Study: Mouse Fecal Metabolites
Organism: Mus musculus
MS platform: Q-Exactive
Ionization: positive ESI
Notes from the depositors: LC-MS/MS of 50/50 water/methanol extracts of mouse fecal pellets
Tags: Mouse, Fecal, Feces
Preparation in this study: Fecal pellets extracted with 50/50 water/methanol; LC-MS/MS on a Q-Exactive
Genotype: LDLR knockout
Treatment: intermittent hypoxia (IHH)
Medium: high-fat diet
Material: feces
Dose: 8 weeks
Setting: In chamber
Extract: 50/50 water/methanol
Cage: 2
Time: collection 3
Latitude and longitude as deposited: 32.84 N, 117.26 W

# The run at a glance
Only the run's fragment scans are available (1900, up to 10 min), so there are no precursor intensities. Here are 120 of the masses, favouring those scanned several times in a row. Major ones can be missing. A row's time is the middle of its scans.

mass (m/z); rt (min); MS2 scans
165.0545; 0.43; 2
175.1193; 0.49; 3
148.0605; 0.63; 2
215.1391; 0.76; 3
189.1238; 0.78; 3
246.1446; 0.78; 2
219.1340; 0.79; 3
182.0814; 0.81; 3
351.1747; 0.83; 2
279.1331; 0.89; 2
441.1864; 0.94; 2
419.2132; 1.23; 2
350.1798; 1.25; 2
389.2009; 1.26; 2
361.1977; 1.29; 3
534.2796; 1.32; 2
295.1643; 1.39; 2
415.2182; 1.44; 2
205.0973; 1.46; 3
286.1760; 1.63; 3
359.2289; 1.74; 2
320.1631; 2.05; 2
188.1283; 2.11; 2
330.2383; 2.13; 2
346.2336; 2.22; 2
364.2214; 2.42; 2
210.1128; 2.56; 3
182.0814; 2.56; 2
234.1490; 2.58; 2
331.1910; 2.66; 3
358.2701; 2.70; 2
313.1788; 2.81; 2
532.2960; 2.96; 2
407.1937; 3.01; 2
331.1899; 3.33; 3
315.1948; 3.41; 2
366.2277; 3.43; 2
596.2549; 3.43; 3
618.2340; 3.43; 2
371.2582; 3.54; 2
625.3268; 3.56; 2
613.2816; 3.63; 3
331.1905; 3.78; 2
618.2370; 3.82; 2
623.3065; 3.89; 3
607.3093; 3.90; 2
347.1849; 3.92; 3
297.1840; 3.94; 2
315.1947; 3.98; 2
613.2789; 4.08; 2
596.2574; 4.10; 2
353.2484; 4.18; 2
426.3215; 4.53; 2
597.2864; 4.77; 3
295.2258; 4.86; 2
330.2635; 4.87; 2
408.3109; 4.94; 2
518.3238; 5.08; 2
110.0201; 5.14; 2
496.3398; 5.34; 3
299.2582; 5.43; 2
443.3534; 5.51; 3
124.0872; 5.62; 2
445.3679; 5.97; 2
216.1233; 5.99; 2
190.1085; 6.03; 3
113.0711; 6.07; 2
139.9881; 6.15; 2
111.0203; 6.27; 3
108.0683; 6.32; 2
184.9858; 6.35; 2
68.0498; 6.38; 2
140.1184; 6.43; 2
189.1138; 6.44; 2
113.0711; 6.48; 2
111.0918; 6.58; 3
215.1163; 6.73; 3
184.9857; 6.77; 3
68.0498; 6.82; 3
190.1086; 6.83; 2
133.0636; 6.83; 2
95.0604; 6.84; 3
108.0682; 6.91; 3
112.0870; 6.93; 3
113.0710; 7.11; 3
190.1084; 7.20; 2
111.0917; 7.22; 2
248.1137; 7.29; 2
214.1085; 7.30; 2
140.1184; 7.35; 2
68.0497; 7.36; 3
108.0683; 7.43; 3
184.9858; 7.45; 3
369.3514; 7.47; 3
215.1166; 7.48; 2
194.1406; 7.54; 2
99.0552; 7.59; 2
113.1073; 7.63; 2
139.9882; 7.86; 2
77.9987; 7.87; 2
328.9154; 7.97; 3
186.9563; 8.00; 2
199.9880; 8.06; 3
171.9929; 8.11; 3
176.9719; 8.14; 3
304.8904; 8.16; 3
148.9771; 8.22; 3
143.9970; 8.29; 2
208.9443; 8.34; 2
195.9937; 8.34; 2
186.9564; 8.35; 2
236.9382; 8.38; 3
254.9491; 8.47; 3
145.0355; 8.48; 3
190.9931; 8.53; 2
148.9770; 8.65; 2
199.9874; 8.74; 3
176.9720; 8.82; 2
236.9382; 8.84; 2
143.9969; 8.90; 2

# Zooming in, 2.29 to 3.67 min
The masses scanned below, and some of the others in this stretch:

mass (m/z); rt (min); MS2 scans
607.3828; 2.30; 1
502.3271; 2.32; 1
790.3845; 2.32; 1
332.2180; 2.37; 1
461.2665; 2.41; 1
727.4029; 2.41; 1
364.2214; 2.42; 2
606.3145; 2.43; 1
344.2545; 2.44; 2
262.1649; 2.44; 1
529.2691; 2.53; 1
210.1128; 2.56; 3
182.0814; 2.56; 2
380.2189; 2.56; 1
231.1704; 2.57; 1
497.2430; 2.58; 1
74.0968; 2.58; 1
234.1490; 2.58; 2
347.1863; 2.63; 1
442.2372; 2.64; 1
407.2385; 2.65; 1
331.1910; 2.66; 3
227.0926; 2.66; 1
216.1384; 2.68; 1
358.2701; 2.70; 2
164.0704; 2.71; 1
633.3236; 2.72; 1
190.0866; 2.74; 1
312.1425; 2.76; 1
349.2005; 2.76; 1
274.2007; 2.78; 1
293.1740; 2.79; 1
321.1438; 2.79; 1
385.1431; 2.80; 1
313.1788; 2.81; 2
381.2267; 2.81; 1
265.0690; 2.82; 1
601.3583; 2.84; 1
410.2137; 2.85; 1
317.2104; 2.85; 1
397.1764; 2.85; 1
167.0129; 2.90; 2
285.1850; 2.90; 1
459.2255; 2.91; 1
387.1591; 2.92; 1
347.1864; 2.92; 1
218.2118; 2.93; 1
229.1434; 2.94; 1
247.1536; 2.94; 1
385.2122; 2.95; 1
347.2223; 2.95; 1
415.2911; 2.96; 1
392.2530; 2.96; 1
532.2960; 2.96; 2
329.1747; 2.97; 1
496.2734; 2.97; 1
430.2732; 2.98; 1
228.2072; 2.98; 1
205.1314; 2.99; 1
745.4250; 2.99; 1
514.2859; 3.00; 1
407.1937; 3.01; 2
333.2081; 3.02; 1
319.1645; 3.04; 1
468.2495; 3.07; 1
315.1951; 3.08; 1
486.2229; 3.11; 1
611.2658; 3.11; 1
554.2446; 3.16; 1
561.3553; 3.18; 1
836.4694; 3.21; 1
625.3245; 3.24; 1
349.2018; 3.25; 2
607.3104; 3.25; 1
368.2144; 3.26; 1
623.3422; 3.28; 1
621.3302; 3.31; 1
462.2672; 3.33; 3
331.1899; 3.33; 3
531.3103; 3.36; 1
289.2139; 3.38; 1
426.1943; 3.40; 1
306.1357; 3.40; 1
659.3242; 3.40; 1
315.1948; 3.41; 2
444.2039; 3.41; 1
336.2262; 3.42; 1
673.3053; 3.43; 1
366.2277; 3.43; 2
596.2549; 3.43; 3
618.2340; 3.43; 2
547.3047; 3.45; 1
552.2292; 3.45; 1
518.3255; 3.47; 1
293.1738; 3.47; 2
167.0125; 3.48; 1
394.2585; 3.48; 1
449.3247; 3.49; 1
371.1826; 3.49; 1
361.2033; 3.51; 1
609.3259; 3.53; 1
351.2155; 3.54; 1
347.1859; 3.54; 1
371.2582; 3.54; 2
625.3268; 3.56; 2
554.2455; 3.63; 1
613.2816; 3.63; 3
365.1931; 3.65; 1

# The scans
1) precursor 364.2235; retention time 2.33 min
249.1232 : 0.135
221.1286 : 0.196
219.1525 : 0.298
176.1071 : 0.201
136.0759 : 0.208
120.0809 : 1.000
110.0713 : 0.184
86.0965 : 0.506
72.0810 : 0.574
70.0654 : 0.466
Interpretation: Ion C19H30N3O4+, likely [M+H]+ of C19H29N3O4; structure open.
Assigned peaks:
249.1232 C13H17N2O3+
221.1286 C12H17N2O2+
176.1071 C11H14NO+
136.0759 C8H10NO+
120.0809 C8H10N+
110.0713 C5H8N3+
86.0965 C5H12N+
72.0810 C4H10N+
70.0654 C4H8N+
Ranked candidates for C19H29N3O4 [M+H]+:
Phe-Val-Val, CC(C)C(NC(=O)C(NC(=O)C(N)Cc1ccccc1)C(C)C)C(=O)O (6%)
Val-Phe-Val, CC(C)C(N)C(=O)NC(Cc1ccccc1)C(=O)NC(C(=O)O)C(C)C (4%)
none of these (90%)

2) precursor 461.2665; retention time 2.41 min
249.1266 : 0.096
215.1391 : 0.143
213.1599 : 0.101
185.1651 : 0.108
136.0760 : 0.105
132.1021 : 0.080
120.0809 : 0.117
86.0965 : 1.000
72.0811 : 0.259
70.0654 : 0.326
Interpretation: By mass alone: 136.0760 C8H10NO+, 132.1021 C6H14NO2+, 120.0809 C8H10N+, 86.0965 C5H12N+, 72.0811 C4H10N+, 70.0654 C4H8N+. Commonly read as 86.0965 (leucine or isoleucine immonium), 70.0654 (proline immonium), though other structures fit.

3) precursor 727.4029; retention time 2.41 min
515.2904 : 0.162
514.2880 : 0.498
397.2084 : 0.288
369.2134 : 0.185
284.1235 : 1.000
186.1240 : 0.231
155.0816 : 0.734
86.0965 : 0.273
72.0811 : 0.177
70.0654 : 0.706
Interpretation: Tentative composition C32H55N8O11+.
Assigned peaks:
514.2880 C23H40N5O8+
284.1235 C12H18N3O5+
186.1240 C8H16N3O2+
155.0816 C7H11N2O2+
86.0965 C5H12N+
72.0811 C4H10N+
70.0654 C4H8N+

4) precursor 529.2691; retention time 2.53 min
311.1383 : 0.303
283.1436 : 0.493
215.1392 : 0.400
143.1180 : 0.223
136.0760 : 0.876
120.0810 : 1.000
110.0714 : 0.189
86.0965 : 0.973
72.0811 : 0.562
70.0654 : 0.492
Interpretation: By mass alone: 136.0760 C8H10NO+, 120.0810 C8H10N+, 86.0965 C5H12N+, 72.0811 C4H10N+, 70.0654 C4H8N+. Commonly read as 136.0760 (tyrosine immonium), 120.0810 (phenylalanine immonium), 86.0965 (leucine or isoleucine immonium), though other structures fit.

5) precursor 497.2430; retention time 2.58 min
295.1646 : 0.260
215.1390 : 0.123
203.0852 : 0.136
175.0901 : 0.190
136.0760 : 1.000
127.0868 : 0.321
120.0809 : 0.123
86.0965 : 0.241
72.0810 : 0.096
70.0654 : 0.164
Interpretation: Ion C23H37N4O6S+, likely [M+H]+ of C23H36N4O6S; structure open.
Assigned peaks:
295.1646 C15H23N2O4+
215.1390 C10H19N2O3+
175.0901 C7H15N2OS+
136.0760 C8H10NO+
127.0868 C6H11N2O+
120.0809 C8H10N+
86.0965 C5H12N+
72.0810 C4H10N+
70.0654 C4H8N+

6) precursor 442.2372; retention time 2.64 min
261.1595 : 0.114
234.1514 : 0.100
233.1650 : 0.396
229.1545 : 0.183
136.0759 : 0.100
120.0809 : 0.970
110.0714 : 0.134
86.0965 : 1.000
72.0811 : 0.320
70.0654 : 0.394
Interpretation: Formula candidates: C21H36N3O5S+, score 0.19. By mass alone: 136.0759 C8H10NO+, 120.0809 C8H10N+, 86.0965 C5H12N+, 72.0811 C4H10N+, 70.0654 C4H8N+. Commonly read as 120.0809 (phenylalanine immonium), 70.0654 (proline immonium), though other structures fit.

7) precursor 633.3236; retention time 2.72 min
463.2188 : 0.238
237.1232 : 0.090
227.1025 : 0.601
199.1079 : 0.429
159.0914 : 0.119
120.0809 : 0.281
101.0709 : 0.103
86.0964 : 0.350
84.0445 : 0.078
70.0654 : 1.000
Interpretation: Tentatively CC(N)C(=O)NC(C(=O)N1CCCC1C(=O)NC(Cc1ccccc1)C(=O)NC(C)C(=O)NC(CCC(=O)O)C(=O)O)C(C)C or a related isomer (C30H44N6O9, [M+H]+).
Assigned peaks:
463.2188 C22H31N4O7+
237.1232 C12H17N2O3+
227.1025 C10H15N2O4+
199.1079 C9H15N2O3+
159.0914 C10H11N2+
120.0809 C8H10N+
101.0709 C4H9N2O+
86.0964 C5H12N+
84.0445 C4H6NO+
70.0654 C4H8N+

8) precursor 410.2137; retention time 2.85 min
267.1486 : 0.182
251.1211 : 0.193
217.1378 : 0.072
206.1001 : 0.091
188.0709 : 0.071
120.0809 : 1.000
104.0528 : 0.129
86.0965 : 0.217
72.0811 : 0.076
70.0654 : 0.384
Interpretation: Tentatively Met-Leu-Phe acetate salt, CSCCC(N)C(=O)NC(CC(C)C)C(=O)NC(Cc1ccccc1)C(=O)O or a related isomer (C20H31N3O4S, [M+H]+).
Assigned peaks:
267.1486 C17H19N2O+
251.1211 C13H19N2OS+
217.1378 C10H21N2OS+
206.1001 C12H16NS+
188.0709 C11H10NO2+
120.0809 C8H10N+
104.0528 C4H10NS+
86.0965 C5H12N+
72.0811 C4H10N+
70.0654 C4H8N+

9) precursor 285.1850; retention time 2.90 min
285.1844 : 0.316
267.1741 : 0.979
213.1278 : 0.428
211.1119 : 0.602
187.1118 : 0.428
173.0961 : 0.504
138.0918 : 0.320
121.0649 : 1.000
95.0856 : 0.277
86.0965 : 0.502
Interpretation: Neutral losses: H2O to 267.1741. By mass alone: 121.0649 C8H9O+, 95.0856 C7H11+, 86.0965 C5H12N+. Commonly read as 86.0965 (leucine or isoleucine immonium), though other structures fit.

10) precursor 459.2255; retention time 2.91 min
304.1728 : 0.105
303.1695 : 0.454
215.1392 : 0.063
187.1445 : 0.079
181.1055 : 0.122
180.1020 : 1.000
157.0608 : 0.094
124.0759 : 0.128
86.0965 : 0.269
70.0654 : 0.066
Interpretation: By mass alone: 157.0608 C6H9N2O3+, 124.0759 C7H10NO+, 86.0965 C5H12N+, 70.0654 C4H8N+. Commonly read as 86.0965 (leucine or isoleucine immonium), though other structures fit.

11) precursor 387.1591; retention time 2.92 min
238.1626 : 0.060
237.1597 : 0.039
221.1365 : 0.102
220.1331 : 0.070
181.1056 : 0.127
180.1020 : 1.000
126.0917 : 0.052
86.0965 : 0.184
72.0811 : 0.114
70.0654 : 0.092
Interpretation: Formula candidates: C17H27N2O6S+, score 0.10. By mass alone: 126.0917 C7H12NO+, 86.0965 C5H12N+, 72.0811 C4H10N+, 70.0654 C4H8N+. Commonly read as 86.0965 (leucine or isoleucine immonium), though other structures fit.

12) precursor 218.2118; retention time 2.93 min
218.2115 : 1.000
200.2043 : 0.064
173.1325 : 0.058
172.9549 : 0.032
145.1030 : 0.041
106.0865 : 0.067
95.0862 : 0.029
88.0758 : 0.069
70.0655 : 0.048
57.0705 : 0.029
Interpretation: Ion C12H28NO2+, likely [M+H]+ of C12H27NO2; structure open.

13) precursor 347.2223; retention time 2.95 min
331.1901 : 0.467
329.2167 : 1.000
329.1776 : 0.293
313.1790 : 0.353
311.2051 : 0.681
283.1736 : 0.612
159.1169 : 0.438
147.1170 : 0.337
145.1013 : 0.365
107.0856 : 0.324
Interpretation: By mass alone: 159.1169 C12H15+, 147.1170 C11H15+, 145.1013 C11H13+, 107.0856 C8H11+.

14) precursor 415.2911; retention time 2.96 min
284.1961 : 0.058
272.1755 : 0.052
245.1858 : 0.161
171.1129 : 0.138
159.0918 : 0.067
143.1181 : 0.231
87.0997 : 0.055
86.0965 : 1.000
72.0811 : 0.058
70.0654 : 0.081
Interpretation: Tentatively CC(C)CC(NC(=O)C(CC(C)C)NC(=O)C(NC(=O)C(C)N)C(C)C)C(=O)O or a related isomer (C20H38N4O5, [M+H]+).
Assigned peaks:
284.1961 C14H26N3O3+
245.1858 C12H25N2O3+
171.1129 C8H15N2O2+
159.0918 C10H11N2+
143.1181 C7H15N2O+
86.0965 C5H12N+
72.0811 C4H10N+
70.0654 C4H8N+

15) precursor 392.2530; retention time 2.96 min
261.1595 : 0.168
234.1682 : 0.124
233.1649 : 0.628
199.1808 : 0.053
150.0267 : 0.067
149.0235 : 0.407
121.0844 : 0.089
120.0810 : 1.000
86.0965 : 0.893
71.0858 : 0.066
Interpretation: Ion C21H34N3O4+, likely [M+H]+ of C21H33N3O4; structure open.
Assigned peaks:
261.1595 C15H21N2O2+
233.1649 C14H21N2O+
199.1808 C11H23N2O+
149.0235 C8H5O3+
120.0810 C8H10N+
86.0965 C5H12N+
71.0858 C5H11+
Ranked candidates for C21H33N3O4 [M+H]+:
Ile-Phe-Ile, CCC(C)C(N)C(=O)NC(Cc1ccccc1)C(=O)NC(C(=O)O)C(C)CC (9%)
Leu-Phe-Ile, CCC(C)C(NC(=O)C(Cc1ccccc1)NC(=O)C(N)CC(C)C)C(=O)O (7%)
Leu-Phe-Leu, CC(C)CC(N)C(=O)NC(Cc1ccccc1)C(=O)NC(CC(C)C)C(=O)O (5%)
Ile-Phe-Leu, CCC(C)C(N)C(=O)NC(Cc1ccccc1)C(=O)NC(CC(C)C)C(=O)O (3%)
none of these (76%)

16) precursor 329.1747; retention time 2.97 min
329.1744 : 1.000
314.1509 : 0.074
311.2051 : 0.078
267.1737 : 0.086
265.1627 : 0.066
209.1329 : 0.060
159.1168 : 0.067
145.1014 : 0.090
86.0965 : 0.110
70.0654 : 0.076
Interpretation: By mass alone: 159.1168 C12H15+, 145.1014 C11H13+, 86.0965 C5H12N+, 70.0654 C4H8N+. Commonly read as 86.0965 (leucine or isoleucine immonium), 70.0654 (proline immonium), though other structures fit.

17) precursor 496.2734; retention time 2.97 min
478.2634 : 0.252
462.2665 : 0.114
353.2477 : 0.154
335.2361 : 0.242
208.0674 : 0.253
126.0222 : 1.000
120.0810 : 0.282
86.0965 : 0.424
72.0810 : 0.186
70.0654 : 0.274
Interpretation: The ion is C26H42NO6S+. This scan alone may not settle the call.
Assigned peaks:
478.2634 C26H40NO5S+ (loss of H2O)
353.2477 C24H33O2+
335.2361 C24H31O+
126.0222 C2H8NO3S+
120.0810 C8H10N+
86.0965 C5H12N+
72.0810 C4H10N+
70.0654 C4H8N+
Ranked candidates:
CC(CCC(=O)NCCS(=O)(=O)O)C1CCC2C3CCC4CC(=O)CCC4(C)C3=CC(O)C12C as [M+H]+ (in silico) (9%)
CC(CCC(=O)NCCS(=O)(=O)O)C1CCC2C3C(O)CC4CC(=O)CCC4(C)C3CC(O)C12C as [M+H-H2O]+ (8%)
none of these (83%)

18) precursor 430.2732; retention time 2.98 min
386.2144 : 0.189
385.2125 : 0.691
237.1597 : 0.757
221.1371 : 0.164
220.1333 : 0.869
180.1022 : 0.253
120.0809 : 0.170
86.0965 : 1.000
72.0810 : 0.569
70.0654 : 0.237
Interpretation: By mass alone: 120.0809 C8H10N+, 86.0965 C5H12N+, 72.0810 C4H10N+, 70.0654 C4H8N+. Commonly read as 120.0809 (phenylalanine immonium), 86.0965 (leucine or isoleucine immonium), 70.0654 (proline immonium), though other structures fit.

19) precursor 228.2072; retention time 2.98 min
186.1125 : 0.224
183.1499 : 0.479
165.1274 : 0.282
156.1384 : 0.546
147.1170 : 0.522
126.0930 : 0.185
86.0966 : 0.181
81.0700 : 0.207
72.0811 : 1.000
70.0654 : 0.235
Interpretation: Tentative composition C12H26N3O+. This spectrum alone may not be enough to confirm it.
Assigned peaks:
183.1499 C10H19N2O+ (loss of C2H7N)
156.1384 C9H18NO+ (loss of C3H8N2)
86.0966 C5H12N+
81.0700 C6H9+
72.0811 C4H10N+
70.0654 C4H8N+

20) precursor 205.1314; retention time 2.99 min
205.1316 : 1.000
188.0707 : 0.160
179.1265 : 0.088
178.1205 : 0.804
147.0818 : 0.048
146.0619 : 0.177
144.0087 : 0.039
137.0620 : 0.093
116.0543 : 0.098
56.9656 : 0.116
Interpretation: The ion is C10H18N2NaO+. This scan alone may not settle the call.
Assigned peaks:
205.1316 C10H18N2NaO+ precursor
178.1205 C9H17NNaO+ (loss of HCN)

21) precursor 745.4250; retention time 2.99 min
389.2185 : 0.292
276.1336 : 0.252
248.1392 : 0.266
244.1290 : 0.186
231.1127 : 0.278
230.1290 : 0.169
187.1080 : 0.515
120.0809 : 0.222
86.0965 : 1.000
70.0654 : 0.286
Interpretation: Tentative composition C36H57N8O9+.
Assigned peaks:
276.1336 C14H18N3O3+
248.1392 C13H18N3O2+
244.1290 C10H18N3O4+
231.1127 C13H15N2O2+
230.1290 C13H16N3O+
187.1080 C8H15N2O3+
120.0809 C8H10N+
86.0965 C5H12N+
70.0654 C4H8N+

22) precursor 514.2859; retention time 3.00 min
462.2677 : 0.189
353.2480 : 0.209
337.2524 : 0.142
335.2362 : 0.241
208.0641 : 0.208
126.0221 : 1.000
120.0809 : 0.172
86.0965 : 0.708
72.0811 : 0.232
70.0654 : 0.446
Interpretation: Ion C26H44NO7S+, likely [M+H]+ of C26H43NO7S; structure open. Likely class: Steroids and steroid derivatives.
Assigned peaks:
353.2480 C24H33O2+
337.2524 C24H33O+
335.2362 C24H31O+
208.0641 C7H14NO4S+
126.0221 C2H8NO3S+
120.0809 C8H10N+
86.0965 C5H12N+
72.0811 C4H10N+
70.0654 C4H8N+
Ranked candidates for C26H43NO7S [M+H]+:
7-oxo-taurodeoxycholate, CC(CCC(=O)NCCS(=O)(=O)O)C1CCC2C3C(=O)CC4CC(O)CCC4(C)C3CC(O)C12C (18%)
CC(CCC(=O)NCCS(=O)(=O)O)C1CCC2C3C(=O)C(O)C4CC(O)CCC4(C)C3CCC12C (in silico) (4%)
CC(CCC(=O)NCCS(=O)(=O)O)C1CC(O)C2=C3CCC4CC(O)CCC4(C)C3CC(O)C21C (in silico) (3%)
none of these (75%)

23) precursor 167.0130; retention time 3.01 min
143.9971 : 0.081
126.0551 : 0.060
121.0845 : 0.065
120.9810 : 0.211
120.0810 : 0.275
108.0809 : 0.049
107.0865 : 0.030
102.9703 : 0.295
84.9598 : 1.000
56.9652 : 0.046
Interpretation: Probably not a sample metabolite as such: calcium adduct ion, CaC5H7N2O2+. This scan alone may not settle the call.

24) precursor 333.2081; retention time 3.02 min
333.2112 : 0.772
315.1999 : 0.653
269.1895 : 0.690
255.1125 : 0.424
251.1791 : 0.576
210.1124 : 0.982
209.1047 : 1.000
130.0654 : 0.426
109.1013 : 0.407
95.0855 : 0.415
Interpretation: By mass alone: 130.0654 C9H8N+, 109.1013 C8H13+, 95.0855 C7H11+. Commonly read as 130.0654 (indole methylene), though other structures fit.

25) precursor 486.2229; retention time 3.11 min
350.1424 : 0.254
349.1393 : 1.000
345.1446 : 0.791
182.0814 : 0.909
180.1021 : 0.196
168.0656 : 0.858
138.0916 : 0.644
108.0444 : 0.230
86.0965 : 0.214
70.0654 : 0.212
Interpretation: Formula candidates: C25H32N3O7+, score 0.16. By mass alone: 138.0916 C8H12NO+, 86.0965 C5H12N+, 70.0654 C4H8N+. Commonly read as 86.0965 (leucine or isoleucine immonium), 70.0654 (proline immonium), though other structures fit.

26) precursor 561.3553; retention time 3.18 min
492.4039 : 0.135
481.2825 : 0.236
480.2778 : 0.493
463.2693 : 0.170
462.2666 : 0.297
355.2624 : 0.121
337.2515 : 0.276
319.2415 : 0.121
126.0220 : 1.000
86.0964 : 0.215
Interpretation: Tentative composition C28H53N2O7S+.
Assigned peaks:
480.2778 C26H42NO5S+
462.2666 C26H40NO4S+
337.2515 C16H37N2O3S+
319.2415 C16H35N2O2S+
126.0220 C2H8NO3S+
86.0964 C5H12N+
Ranked candidates for C28H49NO7S [M+NH4]+:
CCC1C(O)C2C3CCC(C(C)CCC(=O)NCCS(=O)(=O)O)C3(C)CC(O)C2C2(C)CCC(O)CC12 (10%)
COC1(OC)CCC2(C)C(CC(O)C3C2CCC2(C)C(C(C)CCC(=O)NCCS(=O)(=O)O)CCC32)C1 (in silico) (6%)
none of these (84%)

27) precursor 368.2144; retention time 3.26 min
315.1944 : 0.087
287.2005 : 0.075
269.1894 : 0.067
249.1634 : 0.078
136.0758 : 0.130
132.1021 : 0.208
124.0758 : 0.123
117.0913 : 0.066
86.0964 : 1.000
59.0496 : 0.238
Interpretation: By mass alone: 132.1021 C6H14NO2+, 117.0913 C6H13O2+, 86.0964 C5H12N+, 59.0496 C3H7O+. Commonly read as 86.0964 (leucine or isoleucine immonium), though other structures fit.

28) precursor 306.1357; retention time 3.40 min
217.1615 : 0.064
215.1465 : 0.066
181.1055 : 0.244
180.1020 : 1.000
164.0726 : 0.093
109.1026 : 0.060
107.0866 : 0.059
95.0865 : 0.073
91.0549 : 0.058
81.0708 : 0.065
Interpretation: By mass alone: 95.0865 C7H11+, 91.0549 C7H7+, 81.0708 C6H9+.

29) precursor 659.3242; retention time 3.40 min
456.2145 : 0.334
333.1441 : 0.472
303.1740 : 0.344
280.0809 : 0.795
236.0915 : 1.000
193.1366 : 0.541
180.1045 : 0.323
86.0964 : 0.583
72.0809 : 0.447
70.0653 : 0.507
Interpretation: Tentative composition C33H47N4O10+.
Assigned peaks:
333.1441 C17H21N2O5+
303.1740 C22H23O+
280.0809 C13H14NO6+
236.0915 C12H14NO4+
86.0964 C5H12N+
72.0809 C4H10N+
70.0653 C4H8N+

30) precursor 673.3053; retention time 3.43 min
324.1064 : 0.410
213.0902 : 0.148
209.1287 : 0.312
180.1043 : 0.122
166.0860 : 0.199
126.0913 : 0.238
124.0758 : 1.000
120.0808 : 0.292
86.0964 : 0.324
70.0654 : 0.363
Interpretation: By mass alone: 124.0758 C7H10NO+, 120.0808 C8H10N+, 86.0964 C5H12N+, 70.0654 C4H8N+. Commonly read as 120.0808 (phenylalanine immonium), 86.0964 (leucine or isoleucine immonium), 70.0654 (proline immonium), though other structures fit.

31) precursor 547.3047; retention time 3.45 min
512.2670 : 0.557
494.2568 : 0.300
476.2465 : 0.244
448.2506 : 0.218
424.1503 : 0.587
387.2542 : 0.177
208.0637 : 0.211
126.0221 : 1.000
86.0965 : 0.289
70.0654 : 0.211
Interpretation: Tentative composition C26H47N2O8S+.
Assigned peaks:
512.2670 C26H42NO7S+ (loss of H2O + NH3)
494.2568 C26H40NO6S+ (loss of 2 H2O + NH3)
476.2465 C26H38NO5S+
448.2506 C25H38NO4S+
387.2542 C24H35O4+
208.0637 C7H14NO4S+
126.0221 C2H8NO3S+
86.0965 C5H12N+
70.0654 C4H8N+

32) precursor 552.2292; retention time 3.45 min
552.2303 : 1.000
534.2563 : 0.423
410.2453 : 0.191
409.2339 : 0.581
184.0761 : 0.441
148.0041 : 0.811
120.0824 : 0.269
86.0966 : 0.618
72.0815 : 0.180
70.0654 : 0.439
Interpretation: By mass alone: 86.0966 C5H12N+, 72.0815 C4H10N+, 70.0654 C4H8N+. Commonly read as 70.0654 (proline immonium), though other structures fit.

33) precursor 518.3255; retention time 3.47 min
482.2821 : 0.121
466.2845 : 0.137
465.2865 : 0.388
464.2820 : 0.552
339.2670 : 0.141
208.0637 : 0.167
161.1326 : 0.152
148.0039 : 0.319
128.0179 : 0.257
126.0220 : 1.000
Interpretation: By mass alone: 161.1326 C12H17+.

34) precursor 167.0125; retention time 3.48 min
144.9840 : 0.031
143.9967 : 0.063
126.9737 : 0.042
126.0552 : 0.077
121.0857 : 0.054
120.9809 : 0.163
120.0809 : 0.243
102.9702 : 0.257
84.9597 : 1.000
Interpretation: Probably not a sample metabolite as such: calcium adduct ion, CaC5H7N2O2+. This scan alone may not settle the call.

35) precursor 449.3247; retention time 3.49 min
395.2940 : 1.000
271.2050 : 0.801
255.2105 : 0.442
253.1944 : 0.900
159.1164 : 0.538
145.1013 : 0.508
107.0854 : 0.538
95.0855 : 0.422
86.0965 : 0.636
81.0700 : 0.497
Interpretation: Neutral losses: 3 H2O to 395.2940. By mass alone: 159.1164 C12H15+, 145.1013 C11H13+, 107.0854 C8H11+, 95.0855 C7H11+, 86.0965 C5H12N+, 81.0700 C6H9+. Commonly read as 86.0965 (leucine or isoleucine immonium), though other structures fit.

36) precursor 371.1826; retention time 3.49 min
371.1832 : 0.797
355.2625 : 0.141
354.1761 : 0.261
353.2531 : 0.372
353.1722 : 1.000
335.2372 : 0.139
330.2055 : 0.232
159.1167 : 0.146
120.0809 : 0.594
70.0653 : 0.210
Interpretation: Neutral losses: H2O to 353.1722. By mass alone: 159.1167 C12H15+, 120.0809 C8H10N+, 70.0653 C4H8N+. Commonly read as 120.0809 (phenylalanine immonium), 70.0653 (proline immonium), though other structures fit.

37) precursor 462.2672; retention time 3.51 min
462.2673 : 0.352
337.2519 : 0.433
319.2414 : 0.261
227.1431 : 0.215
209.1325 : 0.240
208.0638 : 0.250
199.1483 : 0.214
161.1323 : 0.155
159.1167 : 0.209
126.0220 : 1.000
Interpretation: Tentative composition C26H40NO4S+.
Assigned peaks:
462.2673 C26H40NO4S+ precursor
337.2519 C24H33O+
319.2414 C24H31+
227.1431 C16H19O+
209.1325 C16H17+
208.0638 C7H14NO4S+
199.1483 C15H19+
161.1323 C12H17+
159.1167 C12H15+
126.0220 C2H8NO3S+

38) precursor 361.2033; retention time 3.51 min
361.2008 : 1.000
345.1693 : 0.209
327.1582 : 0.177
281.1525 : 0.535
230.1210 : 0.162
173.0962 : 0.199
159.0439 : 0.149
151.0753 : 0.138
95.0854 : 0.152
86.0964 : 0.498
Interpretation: By mass alone: 95.0854 C7H11+, 86.0964 C5H12N+. Commonly read as 86.0964 (leucine or isoleucine immonium), though other structures fit.

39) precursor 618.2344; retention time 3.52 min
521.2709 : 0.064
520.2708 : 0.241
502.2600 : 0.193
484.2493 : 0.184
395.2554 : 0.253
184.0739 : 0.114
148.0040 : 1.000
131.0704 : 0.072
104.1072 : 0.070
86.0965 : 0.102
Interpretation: Tentatively 3-Sulfocholyltaurine, CC(CCC(=O)NCCS(=O)(=O)O)C1CCC2C3C(O)CC4CC(OS(=O)(=O)O)CCC4(C)C3CC(O)C12C or a related isomer (C26H45NO10S2, [M+Na]+).
Assigned peaks:
521.2709 C26H42NaO9+ (loss of H3NOS2)
520.2708 C26H43NNaO6S+ (loss of H2O4S)
148.0040 C2H7NNaO3S+
131.0704 C6H11O3+
104.1072 C5H14NO+
86.0965 C5H12N+
Ranked candidates for C26H45NO10S2 [M+Na]+:
3-Sulfocholyltaurine, CC(CCC(=O)NCCS(=O)(=O)O)C1CCC2C3C(O)CC4CC(OS(=O)(=O)O)CCC4(C)C3CC(O)C12C (14%)
CC(CCC(=O)NCCS(=O)(=O)O)C1CCC2C3C(OS(=O)(=O)O)CC4CC(O)CCC4(C)C3CC(O)C12C (9%)
CC(CCC(=O)NCCS(=O)(=O)O)C1CCC2C3C(OS(=O)(=O)O)C(O)C4CC(O)CCC4(C)C3CCC12C (7%)
none of these (70%)

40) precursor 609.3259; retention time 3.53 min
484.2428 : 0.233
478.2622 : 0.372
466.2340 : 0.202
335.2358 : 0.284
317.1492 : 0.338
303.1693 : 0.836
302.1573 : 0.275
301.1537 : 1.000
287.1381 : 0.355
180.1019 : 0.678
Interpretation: Ion C33H45N4O7+, likely [M+H]+ of C33H44N4O7; structure open. This scan alone may not settle the call.
Assigned peaks:
484.2428 C26H34N3O6+
478.2622 C32H34N2O2+•
466.2340 C26H32N3O5+
317.1492 C17H21N2O4+
303.1693 C17H23N2O3+
301.1537 C17H21N2O3+
287.1381 C16H19N2O3+
180.1019 C10H14NO2+

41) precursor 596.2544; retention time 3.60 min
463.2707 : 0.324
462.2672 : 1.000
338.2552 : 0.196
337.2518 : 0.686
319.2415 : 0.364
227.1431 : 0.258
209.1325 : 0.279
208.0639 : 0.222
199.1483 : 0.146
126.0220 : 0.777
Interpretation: Tentatively 3-Sulfocholyltaurine, CC(CCC(=O)NCCS(=O)(=O)O)C1CCC2C3C(O)CC4CC(OS(=O)(=O)O)CCC4(C)C3CC(O)C12C or a related isomer (C26H45NO10S2, [M+H]+).
Assigned peaks:
337.2518 C24H33O+
319.2415 C24H31+
227.1431 C16H19O+
209.1325 C16H17+
208.0639 C7H14NO4S+
199.1483 C15H19+
126.0220 C2H8NO3S+
Ranked candidates for C26H45NO10S2 [M+H]+:
3-Sulfocholyltaurine, CC(CCC(=O)NCCS(=O)(=O)O)C1CCC2C3C(O)CC4CC(OS(=O)(=O)O)CCC4(C)C3CC(O)C12C (40%)
CC(CCC(=O)NCCS(=O)(=O)O)C1CCC2C3C(OS(=O)(=O)O)CC4CC(O)CCC4(C)C3CC(O)C12C (13%)
CC(CCC(=O)NCCS(=O)(=O)O)C1CCC2C3C(OS(=O)(=O)O)C(O)C4CC(O)CCC4(C)C3CCC12C (6%)
none of these (41%)

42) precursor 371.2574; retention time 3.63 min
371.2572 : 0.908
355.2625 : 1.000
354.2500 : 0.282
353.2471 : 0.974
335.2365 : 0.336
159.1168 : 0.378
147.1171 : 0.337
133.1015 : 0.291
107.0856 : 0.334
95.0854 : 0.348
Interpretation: The ion is C24H35O3+.
Assigned peaks:
371.2572 C24H35O3+ precursor
353.2471 C24H33O2+ (loss of H2O)
335.2365 C24H31O+ (loss of 2 H2O)
159.1168 C12H15+
147.1171 C11H15+
133.1015 C10H13+
107.0856 C8H11+
95.0854 C7H11+

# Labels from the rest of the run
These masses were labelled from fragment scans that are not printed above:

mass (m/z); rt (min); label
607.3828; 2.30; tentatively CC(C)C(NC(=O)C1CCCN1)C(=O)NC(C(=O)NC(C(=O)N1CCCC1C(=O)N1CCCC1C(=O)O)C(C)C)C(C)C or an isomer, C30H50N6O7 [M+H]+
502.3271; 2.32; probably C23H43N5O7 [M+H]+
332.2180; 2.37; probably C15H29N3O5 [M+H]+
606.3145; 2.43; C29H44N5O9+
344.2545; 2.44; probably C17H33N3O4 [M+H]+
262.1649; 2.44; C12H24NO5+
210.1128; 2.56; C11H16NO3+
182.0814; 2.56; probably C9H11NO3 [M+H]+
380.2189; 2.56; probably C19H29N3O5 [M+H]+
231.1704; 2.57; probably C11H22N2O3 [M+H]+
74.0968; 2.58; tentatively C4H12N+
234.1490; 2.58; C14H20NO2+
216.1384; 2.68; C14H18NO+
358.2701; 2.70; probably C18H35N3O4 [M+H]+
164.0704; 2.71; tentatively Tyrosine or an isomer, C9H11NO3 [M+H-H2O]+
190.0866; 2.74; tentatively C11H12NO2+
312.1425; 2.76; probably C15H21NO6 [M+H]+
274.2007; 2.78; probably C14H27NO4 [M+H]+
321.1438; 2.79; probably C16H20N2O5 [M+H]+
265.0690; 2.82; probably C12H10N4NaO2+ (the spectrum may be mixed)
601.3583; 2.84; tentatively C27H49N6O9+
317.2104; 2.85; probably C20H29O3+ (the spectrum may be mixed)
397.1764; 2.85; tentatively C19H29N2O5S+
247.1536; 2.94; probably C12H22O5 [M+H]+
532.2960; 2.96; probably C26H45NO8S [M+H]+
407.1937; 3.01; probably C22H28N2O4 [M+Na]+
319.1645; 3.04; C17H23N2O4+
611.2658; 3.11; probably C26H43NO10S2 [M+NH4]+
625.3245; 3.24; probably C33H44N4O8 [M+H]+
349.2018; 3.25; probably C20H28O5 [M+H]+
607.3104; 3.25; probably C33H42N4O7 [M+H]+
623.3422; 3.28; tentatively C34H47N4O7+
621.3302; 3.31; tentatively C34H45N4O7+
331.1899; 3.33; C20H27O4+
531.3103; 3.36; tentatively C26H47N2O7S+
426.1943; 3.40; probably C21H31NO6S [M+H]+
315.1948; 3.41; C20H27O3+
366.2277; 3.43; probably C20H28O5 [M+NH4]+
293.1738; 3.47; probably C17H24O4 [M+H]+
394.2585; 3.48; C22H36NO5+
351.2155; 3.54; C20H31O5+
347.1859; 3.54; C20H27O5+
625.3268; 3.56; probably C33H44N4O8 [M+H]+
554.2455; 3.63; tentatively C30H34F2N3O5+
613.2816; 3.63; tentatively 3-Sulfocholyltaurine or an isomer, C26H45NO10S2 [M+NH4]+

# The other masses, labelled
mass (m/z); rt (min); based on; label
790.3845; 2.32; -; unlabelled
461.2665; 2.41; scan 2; unlabelled
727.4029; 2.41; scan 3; tentatively C32H55N8O11+
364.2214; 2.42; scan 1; probably C19H29N3O4 [M+H]+
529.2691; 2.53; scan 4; unlabelled
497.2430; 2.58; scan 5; probably C23H36N4O6S [M+H]+
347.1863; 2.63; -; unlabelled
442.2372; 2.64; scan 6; unlabelled
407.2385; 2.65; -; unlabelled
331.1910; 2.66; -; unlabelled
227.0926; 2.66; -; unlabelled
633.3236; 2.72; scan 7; tentatively CC(N)C(=O)NC(C(=O)N1CCCC1C(=O)NC(Cc1ccccc1)C(=O)NC(C)C(=O)NC(CCC(=O)O)C(=O)O)C(C)C or an isomer, C30H44N6O9 [M+H]+
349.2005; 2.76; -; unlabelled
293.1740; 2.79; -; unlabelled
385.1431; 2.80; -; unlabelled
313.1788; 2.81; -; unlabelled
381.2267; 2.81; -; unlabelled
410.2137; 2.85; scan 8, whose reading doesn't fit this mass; unlabelled
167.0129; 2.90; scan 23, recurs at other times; probably a calcium adduct ion (perhaps background, or a peak's tail)
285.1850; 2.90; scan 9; unlabelled
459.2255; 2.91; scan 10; unlabelled
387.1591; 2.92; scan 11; unlabelled
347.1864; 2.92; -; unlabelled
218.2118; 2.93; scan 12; probably C12H27NO2 [M+H]+
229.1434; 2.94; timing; probably [M+H-H2O]+ of the molecule that gives 247.1536 (C12H22O5)
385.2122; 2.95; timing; probably [M+H]+ of the molecule that gives 407.1937 (C22H28N2O4)
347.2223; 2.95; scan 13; unlabelled
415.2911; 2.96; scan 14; tentatively CC(C)CC(NC(=O)C(CC(C)C)NC(=O)C(NC(=O)C(C)N)C(C)C)C(=O)O or an isomer, C20H38N4O5 [M+H]+
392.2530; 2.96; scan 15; probably C21H33N3O4 [M+H]+
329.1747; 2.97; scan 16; unlabelled
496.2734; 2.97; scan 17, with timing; probably [M+H-2H2O]+ of the molecule that gives 532.2960 (C26H45NO8S)
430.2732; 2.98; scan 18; unlabelled
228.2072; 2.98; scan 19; tentatively C12H26N3O+
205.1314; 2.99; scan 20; probably C10H18N2NaO+
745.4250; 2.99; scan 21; tentatively C36H57N8O9+
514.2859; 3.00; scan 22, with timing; probably [M+H-H2O]+ of the molecule that gives 532.2960 (C26H45NO8S)
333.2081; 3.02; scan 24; unlabelled
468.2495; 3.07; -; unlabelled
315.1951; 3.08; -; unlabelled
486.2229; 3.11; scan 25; unlabelled
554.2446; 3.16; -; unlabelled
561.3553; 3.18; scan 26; tentatively C28H53N2O7S+
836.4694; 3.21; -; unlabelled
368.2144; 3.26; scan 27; unlabelled
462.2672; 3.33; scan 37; tentatively C26H40NO4S+
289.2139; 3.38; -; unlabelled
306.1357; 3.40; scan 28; unlabelled
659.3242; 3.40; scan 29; tentatively C33H47N4O10+
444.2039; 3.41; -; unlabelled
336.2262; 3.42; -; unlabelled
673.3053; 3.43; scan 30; unlabelled
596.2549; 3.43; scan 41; tentatively 3-Sulfocholyltaurine or an isomer, C26H45NO10S2 [M+H]+
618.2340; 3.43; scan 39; tentatively 3-Sulfocholyltaurine or an isomer, C26H45NO10S2 [M+Na]+
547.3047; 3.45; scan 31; tentatively C26H47N2O8S+
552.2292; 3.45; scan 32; unlabelled
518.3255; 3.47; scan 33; unlabelled
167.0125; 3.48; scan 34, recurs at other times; probably a calcium adduct ion (perhaps background, or a peak's tail)
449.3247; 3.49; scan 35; unlabelled
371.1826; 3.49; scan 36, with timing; probably [M+Na]+ of the molecule that gives 366.2277 (C20H28O5)
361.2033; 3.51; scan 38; unlabelled
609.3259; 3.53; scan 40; probably C33H44N4O7 [M+H]+
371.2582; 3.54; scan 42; C24H35O3+
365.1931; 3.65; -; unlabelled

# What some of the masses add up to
- At 2.94 min, 2 masses probably come from one molecule, C12H22O5: 247.1536 [M+H]+ and 229.1434 [M+H-H2O]+.
- At 2.96 min, 3 masses probably come from one molecule, C26H45NO8S: 532.2960 [M+H]+, 514.2859 [M+H-H2O]+ and 496.2734 [M+H-2H2O]+.
- At 3.01 min, 2 masses probably come from one molecule, C22H28N2O4: 407.1937 [M+Na]+ and 385.2122 [M+H]+.
- At 3.43 min, 2 masses probably come from one molecule, C20H28O5: 366.2277 [M+NH4]+ and 371.1826 [M+Na]+.